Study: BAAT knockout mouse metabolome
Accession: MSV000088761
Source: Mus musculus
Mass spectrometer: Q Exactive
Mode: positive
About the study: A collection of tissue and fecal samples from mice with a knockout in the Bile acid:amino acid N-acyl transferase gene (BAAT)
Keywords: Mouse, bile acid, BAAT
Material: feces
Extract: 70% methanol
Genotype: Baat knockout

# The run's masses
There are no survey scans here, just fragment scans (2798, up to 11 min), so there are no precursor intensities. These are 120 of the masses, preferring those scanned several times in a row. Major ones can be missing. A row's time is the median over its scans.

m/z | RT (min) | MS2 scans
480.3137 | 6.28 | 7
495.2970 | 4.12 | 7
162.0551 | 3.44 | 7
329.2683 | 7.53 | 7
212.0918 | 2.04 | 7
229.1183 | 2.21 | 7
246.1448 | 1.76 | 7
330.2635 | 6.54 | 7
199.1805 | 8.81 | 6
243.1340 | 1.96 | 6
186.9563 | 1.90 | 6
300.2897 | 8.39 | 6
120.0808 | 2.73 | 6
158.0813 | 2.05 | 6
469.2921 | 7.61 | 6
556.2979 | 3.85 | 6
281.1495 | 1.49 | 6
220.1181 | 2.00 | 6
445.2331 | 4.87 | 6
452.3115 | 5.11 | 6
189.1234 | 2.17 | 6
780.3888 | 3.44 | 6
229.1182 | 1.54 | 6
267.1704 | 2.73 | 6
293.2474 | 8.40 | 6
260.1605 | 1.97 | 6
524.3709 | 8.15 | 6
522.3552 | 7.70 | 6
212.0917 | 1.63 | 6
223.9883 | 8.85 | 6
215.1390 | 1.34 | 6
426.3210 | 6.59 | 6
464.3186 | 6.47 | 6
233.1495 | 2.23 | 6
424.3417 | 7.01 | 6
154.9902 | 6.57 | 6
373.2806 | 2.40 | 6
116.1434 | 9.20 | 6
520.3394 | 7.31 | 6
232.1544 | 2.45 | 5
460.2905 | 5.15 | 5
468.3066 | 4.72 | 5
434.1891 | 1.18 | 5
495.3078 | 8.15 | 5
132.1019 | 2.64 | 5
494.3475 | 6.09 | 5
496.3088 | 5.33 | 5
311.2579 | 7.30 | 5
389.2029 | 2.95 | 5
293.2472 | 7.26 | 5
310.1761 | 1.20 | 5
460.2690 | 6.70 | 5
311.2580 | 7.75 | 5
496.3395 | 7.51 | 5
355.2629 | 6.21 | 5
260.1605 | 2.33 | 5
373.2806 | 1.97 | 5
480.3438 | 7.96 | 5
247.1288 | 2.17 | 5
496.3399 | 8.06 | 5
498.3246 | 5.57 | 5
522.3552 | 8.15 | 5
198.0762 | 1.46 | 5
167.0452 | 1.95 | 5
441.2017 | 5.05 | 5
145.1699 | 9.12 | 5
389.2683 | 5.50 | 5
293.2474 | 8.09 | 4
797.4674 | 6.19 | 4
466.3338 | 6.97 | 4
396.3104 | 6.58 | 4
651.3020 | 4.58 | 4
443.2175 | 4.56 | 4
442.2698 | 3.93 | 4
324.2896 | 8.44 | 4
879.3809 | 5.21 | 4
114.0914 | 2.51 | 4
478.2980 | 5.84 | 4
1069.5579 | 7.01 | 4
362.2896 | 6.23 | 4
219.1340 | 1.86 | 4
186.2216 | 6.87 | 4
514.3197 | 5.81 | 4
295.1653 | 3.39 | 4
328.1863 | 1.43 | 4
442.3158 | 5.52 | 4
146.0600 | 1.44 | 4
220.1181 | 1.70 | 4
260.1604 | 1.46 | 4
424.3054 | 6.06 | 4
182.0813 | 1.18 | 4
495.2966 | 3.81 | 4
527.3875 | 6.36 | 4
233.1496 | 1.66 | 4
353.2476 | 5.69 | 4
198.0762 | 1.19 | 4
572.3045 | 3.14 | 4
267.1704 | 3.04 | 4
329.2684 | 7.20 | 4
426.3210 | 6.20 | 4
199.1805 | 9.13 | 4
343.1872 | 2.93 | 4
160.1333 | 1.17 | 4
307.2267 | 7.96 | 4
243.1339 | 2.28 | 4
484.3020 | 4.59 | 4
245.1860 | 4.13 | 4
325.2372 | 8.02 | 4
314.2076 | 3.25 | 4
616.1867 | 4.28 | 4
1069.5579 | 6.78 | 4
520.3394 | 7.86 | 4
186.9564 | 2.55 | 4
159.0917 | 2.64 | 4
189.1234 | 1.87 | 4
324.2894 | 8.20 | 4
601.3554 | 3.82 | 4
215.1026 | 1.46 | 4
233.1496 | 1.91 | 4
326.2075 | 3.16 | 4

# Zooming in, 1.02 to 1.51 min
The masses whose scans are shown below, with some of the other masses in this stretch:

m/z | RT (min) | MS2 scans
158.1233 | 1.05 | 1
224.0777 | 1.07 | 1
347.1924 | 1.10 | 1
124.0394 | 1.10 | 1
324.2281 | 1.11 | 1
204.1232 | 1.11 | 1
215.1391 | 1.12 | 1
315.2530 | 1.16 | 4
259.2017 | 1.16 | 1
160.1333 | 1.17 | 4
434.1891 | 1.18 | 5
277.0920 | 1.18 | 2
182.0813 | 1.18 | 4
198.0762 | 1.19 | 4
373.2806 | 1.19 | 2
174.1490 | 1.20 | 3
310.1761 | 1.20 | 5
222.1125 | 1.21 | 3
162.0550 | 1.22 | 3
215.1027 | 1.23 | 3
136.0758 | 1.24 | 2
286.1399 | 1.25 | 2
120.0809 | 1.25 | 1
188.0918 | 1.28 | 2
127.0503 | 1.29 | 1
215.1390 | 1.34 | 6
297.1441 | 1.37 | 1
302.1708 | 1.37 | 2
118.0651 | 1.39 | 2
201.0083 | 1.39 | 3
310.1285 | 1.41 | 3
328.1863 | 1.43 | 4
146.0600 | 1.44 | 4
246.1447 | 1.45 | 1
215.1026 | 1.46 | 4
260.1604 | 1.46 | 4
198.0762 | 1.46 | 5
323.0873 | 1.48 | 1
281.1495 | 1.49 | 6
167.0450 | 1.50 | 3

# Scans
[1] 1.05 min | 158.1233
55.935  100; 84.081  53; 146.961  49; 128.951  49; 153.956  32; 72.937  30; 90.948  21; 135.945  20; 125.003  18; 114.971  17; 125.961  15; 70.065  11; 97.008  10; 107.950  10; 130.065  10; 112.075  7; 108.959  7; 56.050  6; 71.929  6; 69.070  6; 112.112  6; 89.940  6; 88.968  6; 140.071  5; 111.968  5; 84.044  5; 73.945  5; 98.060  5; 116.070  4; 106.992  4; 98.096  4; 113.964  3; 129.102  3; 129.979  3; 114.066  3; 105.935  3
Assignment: No confident match or formula.

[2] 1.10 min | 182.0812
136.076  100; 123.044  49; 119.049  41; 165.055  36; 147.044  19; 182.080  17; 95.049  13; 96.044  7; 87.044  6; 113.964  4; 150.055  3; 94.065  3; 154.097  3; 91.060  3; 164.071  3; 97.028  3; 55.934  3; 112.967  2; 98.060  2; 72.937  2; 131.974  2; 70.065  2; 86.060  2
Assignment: [M+H]+ of Tyrosine (C9H11NO3); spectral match. NC(Cc1ccc(O)cc1)C(=O)O.
Assigned peaks: 95.049: C6H7O+ (loss of C3H5NO2); 119.049: C8H7O+ (loss of CH5NO2); 123.044: C7H7O2+ (loss of C2H5NO); 136.076: C8H10NO+ (loss of CH2O2); 147.044: C9H7O2+ (loss of H2O + NH3); 165.055: C9H9O3+ (loss of NH3); 182.080: C9H12NO3+ (precursor)

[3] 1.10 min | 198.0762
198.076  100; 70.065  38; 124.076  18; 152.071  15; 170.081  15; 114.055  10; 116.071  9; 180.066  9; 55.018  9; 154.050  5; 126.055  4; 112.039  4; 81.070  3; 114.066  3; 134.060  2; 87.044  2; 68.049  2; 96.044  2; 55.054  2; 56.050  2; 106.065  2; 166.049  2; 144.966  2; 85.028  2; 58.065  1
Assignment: Ion formula C9H12NO4+; adduct and structure open. (p = 1.00).
Assigned peaks: 55.018: C3H3O+; 55.054: C4H7+; 56.050: C3H6N+; 68.049: C4H6N+; 70.065: C4H8N+; 81.070: C6H9+; 85.028: C4H5O2+; 87.044: C4H7O2+; 96.044: C5H6NO+; 106.065: C7H8N+ (loss of C2H4O4); 112.039: C5H6NO2+ (loss of C4H6O2); 114.055: C5H8NO2+ (loss of C4H4O2); 116.071: C5H10NO2+ (loss of C4H2O2); 124.076: C7H10NO+ (loss of C2H2O3); 126.055: C6H8NO2+ (loss of C3H4O2); 134.060: C8H8NO+ (loss of CH2O2 + H2O); 152.071: C8H10NO2+ (loss of CH2O2); 154.050: C7H8NO3+ (loss of C2H4O); 166.049: C8H8NO3+ (loss of CH4O); 170.081: C8H12NO3+ (loss of CO); 180.066: C9H10NO3+ (loss of H2O); 198.076: C9H12NO4+ (precursor)

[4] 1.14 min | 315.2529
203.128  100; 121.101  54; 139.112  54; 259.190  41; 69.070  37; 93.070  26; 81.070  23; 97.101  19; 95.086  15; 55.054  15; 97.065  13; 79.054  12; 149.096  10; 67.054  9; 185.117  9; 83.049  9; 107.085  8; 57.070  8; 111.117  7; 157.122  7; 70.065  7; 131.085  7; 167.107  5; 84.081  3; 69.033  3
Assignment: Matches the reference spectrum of Dibutyl sebacate. Formula C18H34O4, ion [M+H]+, structure CCCCOC(=O)CCCCCCCCC(=O)OCCCC. Stereochemistry is not determined.
Assigned peaks: 55.054: C4H7+; 57.070: C4H9+ (*CCCC); 67.054: C5H7+; 69.033: C4H5O+; 69.070: C5H9+; 79.054: C6H7+; 81.070: C6H9+; 83.049: C5H7O+; 93.070: C7H9+; 95.086: C7H11+; 97.065: C6H9O+; 97.101: C7H13+; 107.085: C8H11+; 111.117: C8H15+; 121.101: C9H13+; 131.085: C10H11+; 139.112: C9H15O+; 149.096: C10H13O+; 157.122: C9H17O2+ (*CCCCC(=O)OCCCC); 167.107: C10H15O2+; 185.117: C10H17O3+; 203.128: C10H19O4+; 259.190: C14H27O4+ (*OC(=O)CCCCCCCCC(=O)OCCCC)

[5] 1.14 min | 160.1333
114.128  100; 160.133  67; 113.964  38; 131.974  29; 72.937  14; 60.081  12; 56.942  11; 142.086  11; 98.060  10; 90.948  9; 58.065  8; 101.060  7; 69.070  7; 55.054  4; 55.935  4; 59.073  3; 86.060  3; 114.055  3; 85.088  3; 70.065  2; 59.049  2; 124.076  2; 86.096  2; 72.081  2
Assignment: Ion formula C8H18NO2+; adduct and structure open. (p = 0.98). Class: Carboxylic acids and derivatives.
Assigned peaks: 58.065: C3H8N+; 60.081: C3H10N+; 69.070: C5H9+ (loss of C3H9NO2); 98.060: C5H8NO+; 101.060: C5H9O2+ (loss of C3H9N); 114.128: C7H16N+ (loss of CH2O2); 160.133: C8H18NO2+ (precursor)

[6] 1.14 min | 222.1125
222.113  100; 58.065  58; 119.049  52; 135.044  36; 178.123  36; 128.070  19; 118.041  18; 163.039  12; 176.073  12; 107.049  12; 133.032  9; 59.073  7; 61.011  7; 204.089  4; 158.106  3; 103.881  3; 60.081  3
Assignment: Ion formula C12H16NO3+; adduct and structure open. (p = 1.00).
Assigned peaks: 58.065: C3H8N+; 60.081: C3H10N+; 107.049: C7H7O+; 118.041: C8H6O+•; 119.049: C8H7O+; 128.070: C6H10NO2+ (loss of C6H6O); 135.044: C8H7O2+ (loss of C4H9NO); 163.039: C9H7O3+ (loss of C3H9N); 178.123: C11H16NO+ (loss of CO2); 222.113: C12H16NO3+ (precursor)

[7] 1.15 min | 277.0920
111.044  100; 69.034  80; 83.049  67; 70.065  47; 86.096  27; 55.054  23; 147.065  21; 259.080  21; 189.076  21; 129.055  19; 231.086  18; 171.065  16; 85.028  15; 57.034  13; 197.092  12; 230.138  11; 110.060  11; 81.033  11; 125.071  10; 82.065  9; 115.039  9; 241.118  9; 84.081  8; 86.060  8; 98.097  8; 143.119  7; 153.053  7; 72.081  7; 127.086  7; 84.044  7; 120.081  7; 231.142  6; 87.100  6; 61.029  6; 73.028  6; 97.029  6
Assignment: Precursor loses CH2O2 to 231.086. By mass alone: 147.065 C6H11O4+, 129.055 C6H9O3+, 127.086 C6H11N2O+, 125.071 C6H9N2O+, 120.081 C8H10N+, 115.039 C5H7O3+, 111.044 C6H7O2+, 110.060 C6H8NO+, 98.097 C6H12N+, 97.029 C5H5O2+, 86.096 C5H12N+, 86.060 C4H8NO+, 85.028 C4H5O2+, 84.081 C5H10N+, 84.044 C4H6NO+, 83.049 C5H7O+, 82.065 C5H8N+, 81.033 C5H5O+, 73.028 C3H5O2+, 72.081 C4H10N+, 70.065 C4H8N+, 69.034 C4H5O+, 57.034 C3H5O+, 55.054 C4H7+.

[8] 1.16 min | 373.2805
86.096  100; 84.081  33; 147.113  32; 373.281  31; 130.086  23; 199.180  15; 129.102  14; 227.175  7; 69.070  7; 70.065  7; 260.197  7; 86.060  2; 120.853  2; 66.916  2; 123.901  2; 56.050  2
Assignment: [M+H]+, C18H36N4O4, CCC(C)C(N)C(=O)NC(C(=O)NC(CCCCN)C(=O)O)C(C)CC, isoleucylisoleucyllysine [level 2] No standard was run, so an isomer is possible.
Assigned peaks: 70.065: C4H8N+; 84.081: C5H10N+; 86.060: C4H8NO+; 86.096: C5H12N+; 129.102: C6H13N2O+; 130.086: C6H12NO2+; 147.113: C6H15N2O2+; 199.180: C11H23N2O+; 227.175: C12H23N2O2+; 260.197: C12H26N3O3+; 373.281: C18H37N4O4+ (precursor)

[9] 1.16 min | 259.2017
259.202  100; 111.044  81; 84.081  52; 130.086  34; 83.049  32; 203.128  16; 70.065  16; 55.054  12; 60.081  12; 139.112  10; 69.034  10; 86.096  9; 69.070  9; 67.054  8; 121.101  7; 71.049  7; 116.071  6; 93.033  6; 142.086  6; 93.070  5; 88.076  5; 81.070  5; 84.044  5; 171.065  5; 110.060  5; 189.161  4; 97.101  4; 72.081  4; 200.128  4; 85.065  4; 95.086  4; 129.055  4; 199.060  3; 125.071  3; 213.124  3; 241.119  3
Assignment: Ion formula C13H27N2O3+; adduct and structure open. This scan alone may not settle the call. (p = 0.94).
Assigned peaks: 55.054: C4H7+; 60.081: C3H10N+; 67.054: C5H7+; 69.034: C4H5O+; 69.070: C5H9+; 70.065: C4H8N+; 71.049: C4H7O+; 72.081: C4H10N+; 81.070: C6H9+; 83.049: C5H7O+; 84.044: C4H6NO+; 84.081: C5H10N+; 85.065: C5H9O+; 86.096: C5H12N+; 88.076: C4H10NO+; 93.033: C6H5O+; 93.070: C7H9+; 95.086: C7H11+; 97.101: C7H13+; 110.060: C6H8NO+; 111.044: C6H7O2+; 116.071: C5H10NO2+; 121.101: C9H13+; 129.055: C6H9O3+; 130.086: C6H12NO2+; 139.112: C9H15O+; 142.086: C7H12NO2+; 189.161: C9H21N2O2+ (loss of C4H6O); 200.128: C10H18NO3+ (loss of C3H9N); 259.202: C13H27N2O3+ (precursor)

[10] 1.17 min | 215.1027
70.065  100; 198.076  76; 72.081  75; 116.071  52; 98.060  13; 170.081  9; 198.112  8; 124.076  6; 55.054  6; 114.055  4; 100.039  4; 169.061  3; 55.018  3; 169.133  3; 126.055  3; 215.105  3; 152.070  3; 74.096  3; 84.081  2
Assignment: Likely formula C9H14N2O4 ([M+H]+, ion C9H15N2O4+). (p = 0.98). Class: Carboxylic acids and derivatives.
Assigned peaks: 55.054: C4H7+; 70.065: C4H8N+; 72.081: C4H10N+; 98.060: C5H8NO+; 114.055: C5H8NO2+; 116.071: C5H10NO2+ (loss of C4H5NO2); 124.076: C7H10NO+ (loss of C2H5NO3); 170.081: C8H12NO3+ (loss of CH3NO); 198.076: C9H12NO4+ (loss of NH3)
Structure candidates for C9H14N2O4 [M+H]+, most likely first: NC(=O)CCC(=O)N1CCCC1C(=O)O (in silico) (0.18); something else (0.82)

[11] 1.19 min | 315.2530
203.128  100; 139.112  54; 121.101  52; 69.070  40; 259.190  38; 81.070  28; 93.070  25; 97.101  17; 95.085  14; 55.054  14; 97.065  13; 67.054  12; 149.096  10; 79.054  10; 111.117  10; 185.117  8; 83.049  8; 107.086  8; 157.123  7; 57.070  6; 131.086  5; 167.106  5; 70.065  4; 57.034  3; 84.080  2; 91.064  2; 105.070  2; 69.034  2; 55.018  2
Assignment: Level 2: Dibutyl sebacate | C18H34O4 | [M+H]+ | CCCCOC(=O)CCCCCCCCC(=O)OCCCC Isomers are not excluded. Belongs to Lipids and lipid-like molecules > Fatty Acyls.
Assigned peaks: 55.018: C3H3O+; 55.054: C4H7+; 57.034: C3H5O+; 57.070: C4H9+ (*CCCC); 67.054: C5H7+; 69.034: C4H5O+; 69.070: C5H9+; 79.054: C6H7+; 81.070: C6H9+; 83.049: C5H7O+; 93.070: C7H9+; 95.085: C7H11+; 97.065: C6H9O+; 97.101: C7H13+; 105.070: C8H9+; 107.086: C8H11+; 111.117: C8H15+; 121.101: C9H13+; 131.086: C10H11+; 139.112: C9H15O+; 149.096: C10H13O+; 157.123: C9H17O2+ (*CCCCC(=O)OCCCC); 167.106: C10H15O2+; 185.117: C10H17O3+; 203.128: C10H19O4+; 259.190: C14H27O4+ (*OC(=O)CCCCCCCCC(=O)OCCCC)

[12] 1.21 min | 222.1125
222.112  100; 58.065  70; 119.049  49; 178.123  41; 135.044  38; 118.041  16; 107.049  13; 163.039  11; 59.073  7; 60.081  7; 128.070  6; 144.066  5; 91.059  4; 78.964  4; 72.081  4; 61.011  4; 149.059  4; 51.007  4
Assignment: Ion formula C12H16NO3+; adduct and structure open. (p = 1.00).
Assigned peaks: 58.065: C3H8N+; 60.081: C3H10N+; 72.081: C4H10N+; 107.049: C7H7O+; 118.041: C8H6O+•; 119.049: C8H7O+; 128.070: C6H10NO2+ (loss of C6H6O); 135.044: C8H7O2+ (loss of C4H9NO); 144.066: C6H10NO3+ (loss of C6H6); 149.059: C9H9O2+ (loss of C3H7NO); 163.039: C9H7O3+ (loss of C3H9N); 178.123: C11H16NO+ (loss of CO2); 222.112: C12H16NO3+ (precursor)

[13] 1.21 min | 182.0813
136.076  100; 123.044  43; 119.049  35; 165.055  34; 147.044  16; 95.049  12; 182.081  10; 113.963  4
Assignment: C9H11NO3, seen as [M+H]+. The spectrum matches Tyrosine, NC(Cc1ccc(O)cc1)C(=O)O (MSI level 2). Compound class: Carboxylic acids and derivatives.
Assigned peaks: 95.049: C6H7O+ (loss of C3H5NO2); 119.049: C8H7O+ (loss of CH5NO2); 123.044: C7H7O2+ (loss of C2H5NO); 136.076: C8H10NO+ (loss of CH2O2); 147.044: C9H7O2+ (loss of H2O + NH3); 165.055: C9H9O3+ (loss of NH3); 182.081: C9H12NO3+ (precursor)

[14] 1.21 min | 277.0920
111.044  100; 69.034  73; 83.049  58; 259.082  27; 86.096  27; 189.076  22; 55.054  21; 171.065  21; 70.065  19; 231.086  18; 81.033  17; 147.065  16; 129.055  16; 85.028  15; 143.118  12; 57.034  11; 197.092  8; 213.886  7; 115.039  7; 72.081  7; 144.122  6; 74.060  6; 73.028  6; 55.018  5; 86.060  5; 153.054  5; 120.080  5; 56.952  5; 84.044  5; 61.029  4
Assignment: Formula only (level 4): ion C11H17O8+; adduct uncertain.
Assigned peaks: 55.018: C3H3O+; 55.054: C4H7+; 57.034: C3H5O+; 61.029: C2H5O2+; 69.034: C4H5O+; 73.028: C3H5O2+; 81.033: C5H5O+; 83.049: C5H7O+; 85.028: C4H5O2+; 111.044: C6H7O2+; 115.039: C5H7O3+; 129.055: C6H9O3+; 147.065: C6H11O4+; 153.054: C8H9O3+; 171.065: C8H11O4+; 189.076: C8H13O5+ (loss of C3H4O3); 231.086: C10H15O6+ (loss of CH2O2)

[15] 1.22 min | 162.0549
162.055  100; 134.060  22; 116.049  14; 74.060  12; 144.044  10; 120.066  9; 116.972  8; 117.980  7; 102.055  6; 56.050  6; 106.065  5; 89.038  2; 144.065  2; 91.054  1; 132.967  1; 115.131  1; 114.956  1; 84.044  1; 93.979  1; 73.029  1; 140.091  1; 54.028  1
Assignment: Likely formula C9H7NO2 ([M+H]+, ion C9H8NO2+). (p = 0.89). Class: Quinolines and derivatives.
Assigned peaks: 73.029: C3H5O2+ (loss of C6H3N); 89.038: C7H5+ (loss of C2H3NO2); 91.054: C7H7+ (loss of C2HNO2); 106.065: C7H8N+ (loss of C2O2); 116.049: C8H6N+ (loss of CH2O2); 134.060: C8H8NO+ (loss of CO); 144.044: C9H6NO+ (loss of H2O); 162.055: C9H8NO2+ (precursor)
Structure candidates for C9H7NO2 [M+H]+, most likely first: Quinoline-4,8-diol, Oc1ccnc2c(O)cccc12 (0.06); quinoline-2,6-diol, Oc1ccc2nc(O)ccc2c1 (0.05); 1,5-isoquinolinediol, O=c1[nH]ccc2c(O)cccc12 (0.04); 4,6-Dihydroxyquinoline, O=c1cc[nH]c2ccc(O)cc12 (0.04); something else (0.81)

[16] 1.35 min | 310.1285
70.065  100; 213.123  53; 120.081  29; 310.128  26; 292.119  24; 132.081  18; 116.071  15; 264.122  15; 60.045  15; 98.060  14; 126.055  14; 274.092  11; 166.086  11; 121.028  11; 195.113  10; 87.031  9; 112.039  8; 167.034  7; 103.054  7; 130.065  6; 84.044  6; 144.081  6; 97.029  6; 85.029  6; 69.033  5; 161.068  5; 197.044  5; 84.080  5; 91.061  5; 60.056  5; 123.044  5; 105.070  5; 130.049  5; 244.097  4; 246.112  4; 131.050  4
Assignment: Tentative composition C15H20NO6+. (p = 0.80).
Assigned peaks: 60.045: C2H6NO+; 69.033: C4H5O+; 70.065: C4H8N+; 84.044: C4H6NO+; 84.080: C5H10N+; 85.029: C4H5O2+; 97.029: C5H5O2+; 98.060: C5H8NO+; 103.054: C8H7+; 105.070: C8H9+; 112.039: C5H6NO2+; 116.071: C5H10NO2+; 120.081: C8H10N+; 121.028: C7H5O2+; 123.044: C7H7O2+; 126.055: C6H8NO2+; 130.049: C5H8NO3+; 130.065: C9H8N+; 132.081: C9H10N+; 144.081: C10H10N+; 166.086: C9H12NO2+; 167.034: C8H7O4+; 197.044: C9H9O5+; 244.097: C14H14NO3+; 246.112: C14H16NO3+ (loss of CH2O2 + H2O); 264.122: C14H18NO4+ (loss of CH2O2); 310.128: C15H20NO6+ (precursor)

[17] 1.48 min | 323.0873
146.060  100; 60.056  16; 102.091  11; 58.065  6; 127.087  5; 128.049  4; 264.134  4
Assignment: Ranked ion formulas (unconfirmed): C14H15N2O7+ 0.80. The first would be C14H14N2O7 as [M+H]+. Assuming C14H15N2O7+: fragment formulas: 146.060 C9H8NO+, 128.049 C9H6N+, 127.087 C6H11N2O+, 58.065 C3H8N+.

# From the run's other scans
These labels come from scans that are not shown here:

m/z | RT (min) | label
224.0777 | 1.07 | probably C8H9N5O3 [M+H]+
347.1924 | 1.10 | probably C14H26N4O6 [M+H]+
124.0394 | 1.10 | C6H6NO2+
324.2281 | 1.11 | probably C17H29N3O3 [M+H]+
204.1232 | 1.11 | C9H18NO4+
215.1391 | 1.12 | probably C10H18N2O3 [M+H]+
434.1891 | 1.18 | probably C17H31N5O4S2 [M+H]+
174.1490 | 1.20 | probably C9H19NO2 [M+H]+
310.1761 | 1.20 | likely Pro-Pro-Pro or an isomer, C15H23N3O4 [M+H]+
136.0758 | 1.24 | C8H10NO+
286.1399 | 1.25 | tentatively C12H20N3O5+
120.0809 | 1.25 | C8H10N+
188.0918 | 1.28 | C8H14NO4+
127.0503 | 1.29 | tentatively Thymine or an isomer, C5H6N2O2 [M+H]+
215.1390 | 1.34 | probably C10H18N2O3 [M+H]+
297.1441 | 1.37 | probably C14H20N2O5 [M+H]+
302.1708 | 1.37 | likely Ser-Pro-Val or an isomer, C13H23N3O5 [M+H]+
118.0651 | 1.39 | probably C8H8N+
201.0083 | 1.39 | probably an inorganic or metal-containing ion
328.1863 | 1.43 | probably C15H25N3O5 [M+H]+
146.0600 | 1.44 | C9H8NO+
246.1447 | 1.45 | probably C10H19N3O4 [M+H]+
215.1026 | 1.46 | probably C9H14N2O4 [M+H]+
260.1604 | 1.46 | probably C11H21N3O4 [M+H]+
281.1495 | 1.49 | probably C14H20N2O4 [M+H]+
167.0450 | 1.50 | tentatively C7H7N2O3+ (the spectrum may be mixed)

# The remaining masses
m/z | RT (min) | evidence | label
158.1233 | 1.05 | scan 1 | unknown
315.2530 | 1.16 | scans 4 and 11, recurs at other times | putatively Dibutyl sebacate, C18H34O4 [M+H]+, usually a lab contaminant (perhaps background, or a peak's tail)
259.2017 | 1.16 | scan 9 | probably C13H27N2O3+
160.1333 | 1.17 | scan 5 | C8H18NO2+
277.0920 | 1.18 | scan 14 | C11H17O8+
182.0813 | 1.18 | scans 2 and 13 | putatively Tyrosine, C9H11NO3 [M+H]+
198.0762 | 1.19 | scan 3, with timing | probably [M+H-NH3]+ of the molecule that gives 215.1027 (C9H14N2O4)
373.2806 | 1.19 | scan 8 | putatively isoleucylisoleucyllysine or an isomer, C18H36N4O4 [M+H]+
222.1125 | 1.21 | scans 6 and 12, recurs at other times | C12H16NO3+ (perhaps background, or a peak's tail)
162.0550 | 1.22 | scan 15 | probably C9H7NO2 [M+H]+
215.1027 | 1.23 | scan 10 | probably C9H14N2O4 [M+H]+
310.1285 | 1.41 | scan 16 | tentatively C15H20NO6+
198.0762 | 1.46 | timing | probably [M+H-NH3]+ of the molecule that gives 215.1026 (C9H14N2O4)
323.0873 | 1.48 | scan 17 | unknown

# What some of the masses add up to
- At 1.23 min, 2 masses probably come from one molecule, C9H14N2O4: 215.1027 [M+H]+ and 198.0762 [M+H-NH3]+.
- At 1.46 min, 2 masses probably come from one molecule, C9H14N2O4: 215.1026 [M+H]+ and 198.0762 [M+H-NH3]+.